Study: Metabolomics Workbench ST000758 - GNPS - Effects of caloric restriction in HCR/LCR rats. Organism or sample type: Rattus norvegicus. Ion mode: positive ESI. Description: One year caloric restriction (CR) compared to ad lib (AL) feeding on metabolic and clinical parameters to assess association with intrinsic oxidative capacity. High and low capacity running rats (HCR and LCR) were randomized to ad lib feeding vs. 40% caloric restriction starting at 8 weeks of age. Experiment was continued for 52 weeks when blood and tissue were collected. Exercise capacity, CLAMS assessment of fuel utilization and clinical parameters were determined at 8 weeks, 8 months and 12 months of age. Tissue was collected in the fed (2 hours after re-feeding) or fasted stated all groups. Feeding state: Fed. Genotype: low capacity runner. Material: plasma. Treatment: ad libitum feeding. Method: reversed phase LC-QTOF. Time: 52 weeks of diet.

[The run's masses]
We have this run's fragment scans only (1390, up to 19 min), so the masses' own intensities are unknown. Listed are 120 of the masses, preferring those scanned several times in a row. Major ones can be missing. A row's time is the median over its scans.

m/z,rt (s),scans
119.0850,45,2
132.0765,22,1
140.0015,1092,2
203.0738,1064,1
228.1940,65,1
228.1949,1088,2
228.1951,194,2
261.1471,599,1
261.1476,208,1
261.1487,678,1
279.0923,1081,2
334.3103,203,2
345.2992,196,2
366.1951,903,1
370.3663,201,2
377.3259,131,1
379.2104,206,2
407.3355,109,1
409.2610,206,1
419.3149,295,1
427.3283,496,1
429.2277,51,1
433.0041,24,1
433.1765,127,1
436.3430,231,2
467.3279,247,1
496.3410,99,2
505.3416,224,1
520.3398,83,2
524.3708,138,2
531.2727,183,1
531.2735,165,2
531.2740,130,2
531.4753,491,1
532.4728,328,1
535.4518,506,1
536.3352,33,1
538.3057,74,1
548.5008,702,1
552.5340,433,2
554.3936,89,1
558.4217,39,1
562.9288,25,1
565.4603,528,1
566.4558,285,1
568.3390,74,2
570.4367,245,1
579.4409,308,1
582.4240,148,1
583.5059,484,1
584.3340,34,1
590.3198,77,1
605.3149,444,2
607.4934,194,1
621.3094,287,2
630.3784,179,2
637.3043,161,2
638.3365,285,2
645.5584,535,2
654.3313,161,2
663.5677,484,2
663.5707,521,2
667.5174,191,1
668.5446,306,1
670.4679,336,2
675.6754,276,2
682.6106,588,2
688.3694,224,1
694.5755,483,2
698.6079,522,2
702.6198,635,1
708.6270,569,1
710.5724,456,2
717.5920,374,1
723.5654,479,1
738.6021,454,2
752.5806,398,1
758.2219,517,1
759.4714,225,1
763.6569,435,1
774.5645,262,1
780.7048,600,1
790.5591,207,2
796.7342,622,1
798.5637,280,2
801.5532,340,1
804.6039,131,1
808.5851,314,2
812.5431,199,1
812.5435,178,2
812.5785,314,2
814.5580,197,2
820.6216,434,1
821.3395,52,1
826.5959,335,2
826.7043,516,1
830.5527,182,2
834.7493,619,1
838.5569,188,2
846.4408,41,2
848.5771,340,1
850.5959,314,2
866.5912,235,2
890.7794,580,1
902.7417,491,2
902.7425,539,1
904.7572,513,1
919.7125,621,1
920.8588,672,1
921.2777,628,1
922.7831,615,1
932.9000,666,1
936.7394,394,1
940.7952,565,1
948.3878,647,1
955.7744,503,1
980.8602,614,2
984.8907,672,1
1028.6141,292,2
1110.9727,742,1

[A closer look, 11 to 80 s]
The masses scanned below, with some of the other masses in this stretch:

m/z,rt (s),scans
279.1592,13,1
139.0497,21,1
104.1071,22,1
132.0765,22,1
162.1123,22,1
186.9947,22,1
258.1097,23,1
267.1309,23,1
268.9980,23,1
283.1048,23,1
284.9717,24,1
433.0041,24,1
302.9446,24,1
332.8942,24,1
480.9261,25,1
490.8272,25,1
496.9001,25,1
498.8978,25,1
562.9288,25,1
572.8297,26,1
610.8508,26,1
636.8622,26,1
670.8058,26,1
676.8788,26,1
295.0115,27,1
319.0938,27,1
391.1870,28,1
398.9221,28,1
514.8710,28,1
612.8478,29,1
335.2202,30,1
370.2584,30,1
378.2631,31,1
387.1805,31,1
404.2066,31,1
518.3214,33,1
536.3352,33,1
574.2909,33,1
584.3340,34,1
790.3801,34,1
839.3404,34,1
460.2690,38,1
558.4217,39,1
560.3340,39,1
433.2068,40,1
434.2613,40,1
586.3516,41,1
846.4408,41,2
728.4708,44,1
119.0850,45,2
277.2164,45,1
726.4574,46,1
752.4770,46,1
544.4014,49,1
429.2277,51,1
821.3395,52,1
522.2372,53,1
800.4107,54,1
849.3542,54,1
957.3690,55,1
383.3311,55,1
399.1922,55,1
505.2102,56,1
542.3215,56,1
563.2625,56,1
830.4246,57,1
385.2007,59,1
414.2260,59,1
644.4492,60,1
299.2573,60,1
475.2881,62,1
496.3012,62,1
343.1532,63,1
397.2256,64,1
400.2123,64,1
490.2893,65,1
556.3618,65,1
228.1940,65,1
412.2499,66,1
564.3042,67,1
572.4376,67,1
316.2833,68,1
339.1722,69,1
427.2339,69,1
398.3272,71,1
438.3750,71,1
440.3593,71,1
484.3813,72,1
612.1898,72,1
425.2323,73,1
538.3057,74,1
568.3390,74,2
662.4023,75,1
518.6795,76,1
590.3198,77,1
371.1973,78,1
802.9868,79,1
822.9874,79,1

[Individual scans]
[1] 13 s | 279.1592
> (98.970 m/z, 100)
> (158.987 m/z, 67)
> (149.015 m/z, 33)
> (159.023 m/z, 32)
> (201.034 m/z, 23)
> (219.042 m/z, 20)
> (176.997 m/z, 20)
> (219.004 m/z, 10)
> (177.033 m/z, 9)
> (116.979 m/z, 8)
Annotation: Reads as calcium adduct ion (CaC10H27N2O4+). A better scan would help confirm this.

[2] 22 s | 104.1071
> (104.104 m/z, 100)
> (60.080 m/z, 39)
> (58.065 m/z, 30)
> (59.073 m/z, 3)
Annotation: Mass differences fit C2H6O to 58.065. Candidate ion formulas, none certain: C5H14NO+, score 0.54. Under C5H14NO+: assigned product ions: 60.080 C3H10N+, 58.065 C3H8N+.

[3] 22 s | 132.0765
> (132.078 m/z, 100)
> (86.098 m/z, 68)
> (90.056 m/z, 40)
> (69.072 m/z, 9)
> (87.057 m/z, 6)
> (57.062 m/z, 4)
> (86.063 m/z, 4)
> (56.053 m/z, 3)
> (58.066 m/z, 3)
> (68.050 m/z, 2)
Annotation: The ion is C4H10N3O2+.

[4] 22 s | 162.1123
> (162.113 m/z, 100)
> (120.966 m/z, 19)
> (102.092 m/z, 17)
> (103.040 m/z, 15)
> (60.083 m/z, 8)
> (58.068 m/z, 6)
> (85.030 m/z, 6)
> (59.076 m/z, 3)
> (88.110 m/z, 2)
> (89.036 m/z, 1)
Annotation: The ion is C7H16NO3+.

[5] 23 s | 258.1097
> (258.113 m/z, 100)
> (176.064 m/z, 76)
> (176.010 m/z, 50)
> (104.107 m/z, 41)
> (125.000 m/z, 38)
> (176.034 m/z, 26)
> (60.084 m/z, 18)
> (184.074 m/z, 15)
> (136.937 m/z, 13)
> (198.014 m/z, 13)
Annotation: The ion is C8H21NO6P+. A better scan would help confirm this.

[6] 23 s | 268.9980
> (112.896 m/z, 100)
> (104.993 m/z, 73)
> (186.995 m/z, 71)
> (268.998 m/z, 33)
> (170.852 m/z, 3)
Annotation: Reads as salt cluster ion (C6H9O6Na4+).

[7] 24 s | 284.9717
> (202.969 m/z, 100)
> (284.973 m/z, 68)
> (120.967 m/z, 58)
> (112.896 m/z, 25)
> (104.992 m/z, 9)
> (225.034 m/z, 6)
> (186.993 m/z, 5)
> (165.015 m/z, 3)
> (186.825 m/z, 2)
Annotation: Likely inorganic or metal-containing ion.

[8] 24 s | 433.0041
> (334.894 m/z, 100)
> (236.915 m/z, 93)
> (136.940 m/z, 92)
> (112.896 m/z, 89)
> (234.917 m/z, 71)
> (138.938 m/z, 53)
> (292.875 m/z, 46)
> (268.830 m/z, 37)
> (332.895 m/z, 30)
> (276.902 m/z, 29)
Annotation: Likely inorganic or metal-containing ion.

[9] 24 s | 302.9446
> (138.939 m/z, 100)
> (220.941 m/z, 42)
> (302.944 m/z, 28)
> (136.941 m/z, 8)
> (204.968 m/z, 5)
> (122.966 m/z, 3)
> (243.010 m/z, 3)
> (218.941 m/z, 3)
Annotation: Likely inorganic or metal-containing ion.

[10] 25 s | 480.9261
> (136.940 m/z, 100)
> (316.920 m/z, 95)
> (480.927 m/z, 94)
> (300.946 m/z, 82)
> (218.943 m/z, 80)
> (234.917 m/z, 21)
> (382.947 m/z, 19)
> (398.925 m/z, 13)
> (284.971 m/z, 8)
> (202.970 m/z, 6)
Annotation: Likely inorganic or metal-containing ion.

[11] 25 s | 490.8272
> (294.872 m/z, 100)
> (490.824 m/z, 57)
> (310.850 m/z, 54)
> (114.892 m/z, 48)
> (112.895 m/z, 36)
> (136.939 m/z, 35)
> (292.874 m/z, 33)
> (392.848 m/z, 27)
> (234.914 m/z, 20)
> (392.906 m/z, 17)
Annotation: Likely inorganic or metal-containing ion.

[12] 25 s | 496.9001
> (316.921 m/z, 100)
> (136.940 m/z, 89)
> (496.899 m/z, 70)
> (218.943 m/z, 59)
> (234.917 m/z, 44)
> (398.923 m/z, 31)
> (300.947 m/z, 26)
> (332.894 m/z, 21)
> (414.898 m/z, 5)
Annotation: Likely inorganic or metal-containing ion.

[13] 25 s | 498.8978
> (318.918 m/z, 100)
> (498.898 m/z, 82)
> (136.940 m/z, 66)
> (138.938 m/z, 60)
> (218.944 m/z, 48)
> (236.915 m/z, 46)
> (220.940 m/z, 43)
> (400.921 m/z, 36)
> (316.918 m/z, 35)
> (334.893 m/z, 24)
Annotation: Likely salt cluster ion.

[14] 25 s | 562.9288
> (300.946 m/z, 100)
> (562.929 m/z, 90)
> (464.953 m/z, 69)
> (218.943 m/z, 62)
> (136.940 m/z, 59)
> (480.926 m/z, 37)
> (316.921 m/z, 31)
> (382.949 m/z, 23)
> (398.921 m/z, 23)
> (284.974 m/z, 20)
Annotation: Likely inorganic or metal-containing ion.

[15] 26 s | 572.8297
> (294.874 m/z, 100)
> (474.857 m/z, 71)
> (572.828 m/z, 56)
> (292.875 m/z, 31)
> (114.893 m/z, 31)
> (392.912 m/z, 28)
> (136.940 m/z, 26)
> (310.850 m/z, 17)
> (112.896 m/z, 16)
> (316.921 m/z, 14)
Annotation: Likely inorganic or metal-containing ion.

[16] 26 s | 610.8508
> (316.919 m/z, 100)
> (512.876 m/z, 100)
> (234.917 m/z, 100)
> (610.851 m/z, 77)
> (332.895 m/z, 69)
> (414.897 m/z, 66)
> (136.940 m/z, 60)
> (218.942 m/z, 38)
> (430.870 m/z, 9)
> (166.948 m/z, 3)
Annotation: Likely inorganic or metal-containing ion.

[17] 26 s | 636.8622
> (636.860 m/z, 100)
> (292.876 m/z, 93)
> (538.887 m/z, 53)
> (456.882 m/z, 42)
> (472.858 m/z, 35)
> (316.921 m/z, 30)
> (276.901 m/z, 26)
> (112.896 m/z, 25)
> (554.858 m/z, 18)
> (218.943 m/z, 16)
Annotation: Likely inorganic or metal-containing ion.

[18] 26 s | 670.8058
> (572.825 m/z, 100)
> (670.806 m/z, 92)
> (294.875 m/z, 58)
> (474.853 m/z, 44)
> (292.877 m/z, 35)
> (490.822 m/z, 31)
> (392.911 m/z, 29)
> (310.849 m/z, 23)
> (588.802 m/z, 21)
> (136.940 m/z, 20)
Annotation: Likely inorganic or metal-containing ion. A better scan would help confirm this.

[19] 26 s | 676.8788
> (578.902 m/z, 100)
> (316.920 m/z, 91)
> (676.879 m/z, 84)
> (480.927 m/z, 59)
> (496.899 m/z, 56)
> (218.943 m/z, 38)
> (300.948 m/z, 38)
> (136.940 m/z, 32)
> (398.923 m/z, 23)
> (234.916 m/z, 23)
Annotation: Likely inorganic or metal-containing ion.

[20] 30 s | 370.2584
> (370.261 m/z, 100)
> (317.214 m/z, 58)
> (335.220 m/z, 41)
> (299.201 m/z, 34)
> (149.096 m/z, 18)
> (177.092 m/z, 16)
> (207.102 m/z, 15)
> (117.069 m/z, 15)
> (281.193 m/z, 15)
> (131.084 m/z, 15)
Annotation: Ion C20H36NO5+, likely [M+NH4]+ of C20H32O5; structure open.
Peak formulas, by exact mass:
149.096 C10H13O+
177.092 C11H13O2+
281.193 C20H25O+
299.201 C20H27O2+
317.214 C20H29O3+ loss of 2 H2O + NH3
335.220 C20H31O4+ loss of H2O + NH3
370.261 C20H36NO5+ (precursor)
Possible structures for C20H32O5 [M+NH4]+ (probability):
Prostaglandin E2, CCCCCC(O)C=CC1C(O)CC(=O)C1CC=CCCCC(=O)O, p=37%
PGI2, CCCCCC(O)C=CC1C(O)CC2OC(=CCCCC(=O)O)CC21, p=17%
CCCCCC=CCC(O)C=CC1C(O)CC(=O)C1CCCC(=O)O, p=13%
Thromboxane A2, CCCCCC(O)C=CC1OC2CC(O2)C1CC=CCCCC(=O)O, p=7%
CCCCCC1C(O)CC(=O)C1C=CC(O)CC=CCCCC(=O)O, p=6%
none of these, p=20%

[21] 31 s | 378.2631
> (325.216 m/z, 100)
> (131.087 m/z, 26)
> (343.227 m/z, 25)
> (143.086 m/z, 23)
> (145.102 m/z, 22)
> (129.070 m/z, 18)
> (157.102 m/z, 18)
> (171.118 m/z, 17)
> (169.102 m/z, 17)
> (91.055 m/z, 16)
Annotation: C22H32O4, [M+NH4]+: Iloprost or an isomer (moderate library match). CC#CCC(C)C(O)C=CC1C(O)CC2CC(=CCCCC(=O)O)CC21. Belongs to Lipids and lipid-like molecules > Fatty Acyls.
Peak formulas, by exact mass:
91.055 C7H7+
129.070 C10H9+
131.087 C10H11+
143.086 C11H11+
145.102 C11H13+
157.102 C12H13+
169.102 C13H13+
171.118 C13H15+
325.216 C22H29O2+ loss of 2 H2O + NH3
343.227 C22H31O3+ loss of H2O + NH3

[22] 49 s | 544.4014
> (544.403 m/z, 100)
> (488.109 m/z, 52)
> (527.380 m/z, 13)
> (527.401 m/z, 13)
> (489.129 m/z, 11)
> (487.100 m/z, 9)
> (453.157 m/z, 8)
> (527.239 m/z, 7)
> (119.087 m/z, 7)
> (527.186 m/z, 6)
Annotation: Mass differences fit NH3 to 527.380. Small ions: 119.087 C9H11+.

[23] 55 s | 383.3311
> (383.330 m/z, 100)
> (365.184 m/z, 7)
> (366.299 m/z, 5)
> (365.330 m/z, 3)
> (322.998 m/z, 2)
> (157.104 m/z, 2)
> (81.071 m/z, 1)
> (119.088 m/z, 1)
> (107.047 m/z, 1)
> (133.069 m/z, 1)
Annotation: Ion formula probably C27H43O+. This spectrum alone may not be enough to confirm it.

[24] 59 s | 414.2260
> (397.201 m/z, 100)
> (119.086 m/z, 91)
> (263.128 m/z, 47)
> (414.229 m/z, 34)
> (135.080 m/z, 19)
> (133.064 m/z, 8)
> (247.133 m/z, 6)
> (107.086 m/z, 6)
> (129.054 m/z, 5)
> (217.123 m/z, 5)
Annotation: The ion is C24H32NO5+.
Peak formulas, by exact mass:
107.086 C8H11+
119.086 C9H11+
129.054 C6H9O3+
133.064 C9H9O+
135.080 C9H11O+
217.123 C14H17O2+ loss of C10H15NO3
247.133 C15H19O3+ loss of C9H13NO2
263.128 C15H19O4+ loss of C9H13NO
397.201 C24H29O5+ loss of NH3
414.229 C24H32NO5+ (precursor)

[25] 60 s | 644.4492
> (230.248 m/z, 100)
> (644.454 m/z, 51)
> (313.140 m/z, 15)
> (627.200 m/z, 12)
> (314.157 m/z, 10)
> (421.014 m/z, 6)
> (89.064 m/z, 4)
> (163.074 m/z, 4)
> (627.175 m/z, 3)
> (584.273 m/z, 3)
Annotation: Candidate ion formulas, none certain: C36H63NNaO7+, score 0.08.

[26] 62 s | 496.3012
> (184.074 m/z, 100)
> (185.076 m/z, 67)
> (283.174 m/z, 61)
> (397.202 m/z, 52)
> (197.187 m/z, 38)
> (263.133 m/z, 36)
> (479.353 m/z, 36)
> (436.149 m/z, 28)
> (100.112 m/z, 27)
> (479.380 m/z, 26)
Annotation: Ion C23H47NO8P+, likely [M+H]+ of C23H46NO8P; structure open.

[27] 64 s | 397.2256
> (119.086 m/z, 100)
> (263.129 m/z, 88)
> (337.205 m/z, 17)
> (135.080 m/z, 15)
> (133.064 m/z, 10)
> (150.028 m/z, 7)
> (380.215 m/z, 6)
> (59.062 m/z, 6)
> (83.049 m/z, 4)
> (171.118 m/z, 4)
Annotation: Mass differences fit C2H4O2 to 337.205. Small ions: 119.086 C9H11+.

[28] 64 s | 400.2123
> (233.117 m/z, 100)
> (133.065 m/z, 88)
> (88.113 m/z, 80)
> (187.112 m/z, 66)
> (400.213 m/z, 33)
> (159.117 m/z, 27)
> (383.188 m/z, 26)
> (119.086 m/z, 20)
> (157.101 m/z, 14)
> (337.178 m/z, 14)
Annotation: The ion is C23H30NO5+.
Peak formulas, by exact mass:
119.086 C9H11+
133.065 C9H9O+
157.101 C12H13+
159.117 C12H15+
187.112 C13H15O+
233.117 C14H17O3+ loss of C9H13NO2
337.178 C22H25O3+ loss of CH5NO2
383.188 C23H27O5+ loss of NH3
400.213 C23H30NO5+ (precursor)

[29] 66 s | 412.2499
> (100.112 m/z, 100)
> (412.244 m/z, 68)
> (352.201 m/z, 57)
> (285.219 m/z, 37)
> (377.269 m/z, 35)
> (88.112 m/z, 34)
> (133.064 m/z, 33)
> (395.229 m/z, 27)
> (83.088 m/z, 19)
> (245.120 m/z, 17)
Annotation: Small ions: 100.112 C6H14N+, 88.112 C5H14N+.

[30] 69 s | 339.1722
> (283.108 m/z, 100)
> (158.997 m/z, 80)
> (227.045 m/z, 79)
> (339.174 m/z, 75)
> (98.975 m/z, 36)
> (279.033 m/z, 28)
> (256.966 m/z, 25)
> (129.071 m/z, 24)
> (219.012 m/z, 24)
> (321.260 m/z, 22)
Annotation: Ion formula probably C20H23N2O3+.

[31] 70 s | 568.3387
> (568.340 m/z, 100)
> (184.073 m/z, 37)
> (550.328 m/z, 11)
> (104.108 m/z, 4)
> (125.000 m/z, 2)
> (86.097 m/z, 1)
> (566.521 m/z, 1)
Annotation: Lipid: LPC 22:6 (C30H50NO7P, [M+H]+). The chain is known only by its carbons and double bonds.
Peak formulas, by exact mass:
104.108 C5H14NO+
125.000 C2H6O4P+
184.073 C5H15NO4P+
550.328 C30H49NO6P+ loss of H2O
568.340 C30H51NO7P+ (precursor)

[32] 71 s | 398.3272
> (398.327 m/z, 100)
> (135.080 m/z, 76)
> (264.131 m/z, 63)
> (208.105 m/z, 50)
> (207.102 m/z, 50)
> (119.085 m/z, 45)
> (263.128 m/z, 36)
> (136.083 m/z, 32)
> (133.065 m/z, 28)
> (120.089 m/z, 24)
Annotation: Ion formula probably C23H44NO4+.

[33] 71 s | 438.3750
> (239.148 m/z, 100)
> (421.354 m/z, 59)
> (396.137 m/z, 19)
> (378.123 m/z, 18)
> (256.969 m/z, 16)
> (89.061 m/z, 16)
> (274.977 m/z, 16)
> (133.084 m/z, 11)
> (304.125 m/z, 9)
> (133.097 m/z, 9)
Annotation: Ion C23H52NO6+, likely [M+NH4]+ of C23H48O6; structure open. Likely class: Organooxygen compounds. A better scan would help confirm this.
Peak formulas, by exact mass:
239.148 C10H23O6+ loss of C13H29N
421.354 C23H49O6+ loss of NH3
Possible structures for C23H48O6 [M+NH4]+ (probability):
2-[2-[2-[2-(2-tridecoxyethoxy)ethoxy]ethoxy]ethoxy]ethanol, CCCCCCCCCCCCCOCCOCCOCCOCCOCCO, p=16%
CCCCCCCCCCCC(C)OCCOCCOCCOCCOCCO (in silico), p=7%
CC(C)CC(C)CCCC(C)CCOCCOCCOCCOCCOCCO, p=3%
none of these, p=74%

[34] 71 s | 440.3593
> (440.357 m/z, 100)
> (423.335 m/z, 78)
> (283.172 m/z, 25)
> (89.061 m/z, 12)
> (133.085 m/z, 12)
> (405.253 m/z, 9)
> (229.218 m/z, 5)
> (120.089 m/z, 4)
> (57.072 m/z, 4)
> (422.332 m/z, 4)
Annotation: Ion C22H50NO7+, likely [M+NH4]+ of C22H46O7; structure open. Likely class: Organooxygen compounds. A better scan would help confirm this.
Peak formulas, by exact mass:
89.061 C4H9O2+
229.218 C14H29O2+
423.335 C22H47O7+ loss of NH3
440.357 C22H50NO7+ (precursor)
Possible structures for C22H46O7 [M+NH4]+ (probability):
CCCCCCCCCCOCCOCCOCCOCCOCCOCCO, p=43%
CC(C)CCCCCCCOCCOCCOCCOCCOCCOCCO, p=5%
CCC(C)CCCCCCOCCOCCOCCOCCOCCOCCO (in silico), p=3%
none of these, p=49%

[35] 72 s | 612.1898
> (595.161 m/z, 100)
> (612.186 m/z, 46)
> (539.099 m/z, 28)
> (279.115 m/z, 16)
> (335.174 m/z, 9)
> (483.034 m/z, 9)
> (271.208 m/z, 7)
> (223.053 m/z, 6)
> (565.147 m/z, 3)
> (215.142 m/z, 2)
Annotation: Candidate ion formulas, none certain: C28H37BrF2N3O5+, score 0.14; C31H31N3NaO9+, score 0.08.

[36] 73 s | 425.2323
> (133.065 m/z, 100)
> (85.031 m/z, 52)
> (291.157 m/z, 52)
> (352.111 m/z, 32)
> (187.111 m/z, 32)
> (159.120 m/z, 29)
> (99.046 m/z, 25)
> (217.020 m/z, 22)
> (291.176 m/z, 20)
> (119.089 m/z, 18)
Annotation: Ion formula probably C26H33O5+. A better scan would help confirm this.

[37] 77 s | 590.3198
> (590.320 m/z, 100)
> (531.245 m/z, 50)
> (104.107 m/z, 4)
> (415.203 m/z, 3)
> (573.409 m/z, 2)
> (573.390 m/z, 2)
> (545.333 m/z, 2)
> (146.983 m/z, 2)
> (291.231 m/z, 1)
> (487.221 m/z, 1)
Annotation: Appears at about the same time as scan 31, and together they fit one molecule, C30H50NO7P, as [M+H]+ there and [M+Na]+ here. Probably LPC 22:6, C30H50NO7P, as [M+Na]+.
Peak formulas, by exact mass:
104.107 C5H14NO+
415.203 C22H33NaO4P+ loss of C8H17NO3
531.245 C27H41NaO7P+ loss of C3H9N
590.320 C30H50NNaO7P+ (precursor)

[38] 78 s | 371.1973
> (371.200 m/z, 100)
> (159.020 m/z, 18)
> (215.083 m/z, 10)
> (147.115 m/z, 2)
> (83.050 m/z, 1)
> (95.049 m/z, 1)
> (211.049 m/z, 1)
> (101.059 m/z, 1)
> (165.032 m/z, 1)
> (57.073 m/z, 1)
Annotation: Likely metal adduct ion.

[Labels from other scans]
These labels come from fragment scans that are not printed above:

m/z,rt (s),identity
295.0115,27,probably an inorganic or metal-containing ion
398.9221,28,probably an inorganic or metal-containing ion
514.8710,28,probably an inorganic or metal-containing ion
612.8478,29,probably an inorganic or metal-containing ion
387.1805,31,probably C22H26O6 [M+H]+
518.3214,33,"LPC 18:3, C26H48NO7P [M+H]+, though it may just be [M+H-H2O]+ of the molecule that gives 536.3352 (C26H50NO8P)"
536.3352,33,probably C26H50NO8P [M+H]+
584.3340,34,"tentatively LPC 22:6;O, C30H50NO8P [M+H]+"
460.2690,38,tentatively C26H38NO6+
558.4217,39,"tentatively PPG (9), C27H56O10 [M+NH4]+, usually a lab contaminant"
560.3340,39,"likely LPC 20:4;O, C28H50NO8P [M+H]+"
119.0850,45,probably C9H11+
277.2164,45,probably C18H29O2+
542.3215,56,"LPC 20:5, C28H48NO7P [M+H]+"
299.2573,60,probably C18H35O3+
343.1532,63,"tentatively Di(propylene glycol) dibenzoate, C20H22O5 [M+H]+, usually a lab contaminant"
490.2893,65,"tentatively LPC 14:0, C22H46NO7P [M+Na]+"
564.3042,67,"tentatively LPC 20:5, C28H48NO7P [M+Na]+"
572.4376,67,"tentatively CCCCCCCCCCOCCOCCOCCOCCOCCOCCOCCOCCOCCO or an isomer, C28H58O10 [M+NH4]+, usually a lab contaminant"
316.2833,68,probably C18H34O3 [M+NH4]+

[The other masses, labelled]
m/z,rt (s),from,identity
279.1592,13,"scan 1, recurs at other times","probably a calcium adduct ion (perhaps background, or a peak's tail)"
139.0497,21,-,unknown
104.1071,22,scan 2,unknown
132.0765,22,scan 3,probably C4H10N3O2+
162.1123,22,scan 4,probably C7H16NO3+
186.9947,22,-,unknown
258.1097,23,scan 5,probably C8H21NO6P+
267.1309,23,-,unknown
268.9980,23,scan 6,probably a salt cluster ion
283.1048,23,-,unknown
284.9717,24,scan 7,probably an inorganic or metal-containing ion
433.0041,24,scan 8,probably an inorganic or metal-containing ion
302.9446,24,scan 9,probably an inorganic or metal-containing ion
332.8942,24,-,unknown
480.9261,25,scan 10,probably an inorganic or metal-containing ion
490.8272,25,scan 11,probably an inorganic or metal-containing ion
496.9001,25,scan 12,probably an inorganic or metal-containing ion
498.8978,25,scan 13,probably a salt cluster ion
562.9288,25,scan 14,probably an inorganic or metal-containing ion
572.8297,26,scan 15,probably an inorganic or metal-containing ion
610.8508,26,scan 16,probably an inorganic or metal-containing ion
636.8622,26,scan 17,probably an inorganic or metal-containing ion
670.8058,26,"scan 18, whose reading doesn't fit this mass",unknown
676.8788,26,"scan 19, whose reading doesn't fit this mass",unknown
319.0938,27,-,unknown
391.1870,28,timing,probably [M+K]+ of the molecule that gives 370.2584 (C20H32O5)
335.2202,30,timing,probably [M+H-H2O]+ of the molecule that gives 370.2584 (C20H32O5)
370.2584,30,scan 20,probably C20H32O5 [M+NH4]+
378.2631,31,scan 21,"tentatively Iloprost or an isomer, C22H32O4 [M+NH4]+"
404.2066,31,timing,probably [M+NH4]+ of the molecule that gives 387.1805 (C22H26O6)
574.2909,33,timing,probably [M+K]+ of the molecule that gives 536.3352 (C26H50NO8P)
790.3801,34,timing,probably [2M+NH4]+ of the molecule that gives 387.1805 (C22H26O6)
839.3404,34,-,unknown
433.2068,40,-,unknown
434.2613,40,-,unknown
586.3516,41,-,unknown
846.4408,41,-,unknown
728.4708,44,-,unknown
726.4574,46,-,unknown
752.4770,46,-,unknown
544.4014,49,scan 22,unknown
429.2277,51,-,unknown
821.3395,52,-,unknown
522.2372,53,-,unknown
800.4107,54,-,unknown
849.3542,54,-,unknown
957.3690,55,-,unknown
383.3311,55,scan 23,tentatively C27H43O+
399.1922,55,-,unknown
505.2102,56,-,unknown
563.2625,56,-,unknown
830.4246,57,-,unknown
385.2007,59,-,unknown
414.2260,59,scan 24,C24H32NO5+
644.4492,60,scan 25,unknown
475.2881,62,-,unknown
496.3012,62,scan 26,probably C23H46NO8P [M+H]+
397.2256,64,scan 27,unknown
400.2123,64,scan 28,C23H30NO5+
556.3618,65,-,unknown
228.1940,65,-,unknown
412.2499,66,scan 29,unknown
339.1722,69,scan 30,tentatively C20H23N2O3+
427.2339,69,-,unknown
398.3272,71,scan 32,tentatively C23H44NO4+
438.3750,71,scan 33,probably C23H48O6 [M+NH4]+
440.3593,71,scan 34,probably C22H46O7 [M+NH4]+
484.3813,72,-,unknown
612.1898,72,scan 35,unknown
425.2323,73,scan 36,tentatively C26H33O5+
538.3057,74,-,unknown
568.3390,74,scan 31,"LPC 22:6, C30H50NO7P [M+H]+"
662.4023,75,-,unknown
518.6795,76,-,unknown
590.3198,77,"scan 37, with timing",probably [M+Na]+ of the molecule that gives 568.3390 (LPC 22:6)
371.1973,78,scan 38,probably a metal adduct ion
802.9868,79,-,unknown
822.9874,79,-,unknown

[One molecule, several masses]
- At 30 s, 3 masses probably come from one molecule, C20H32O5: 370.2584 [M+NH4]+, 391.1870 [M+K]+ and 335.2202 [M+H-H2O]+.
- At 31 s, 3 masses probably come from one molecule, C22H26O6: 387.1805 [M+H]+, 404.2066 [M+NH4]+ and 790.3801 [2M+NH4]+.
- At 33 s, 2 masses probably come from one molecule, C26H50NO8P: 536.3352 [M+H]+ and 574.2909 [M+K]+.
- At 74 s, 2 masses probably come from one molecule, LPC 22:6 (C30H50NO7P): 568.3390 [M+H]+ and 590.3198 [M+Na]+.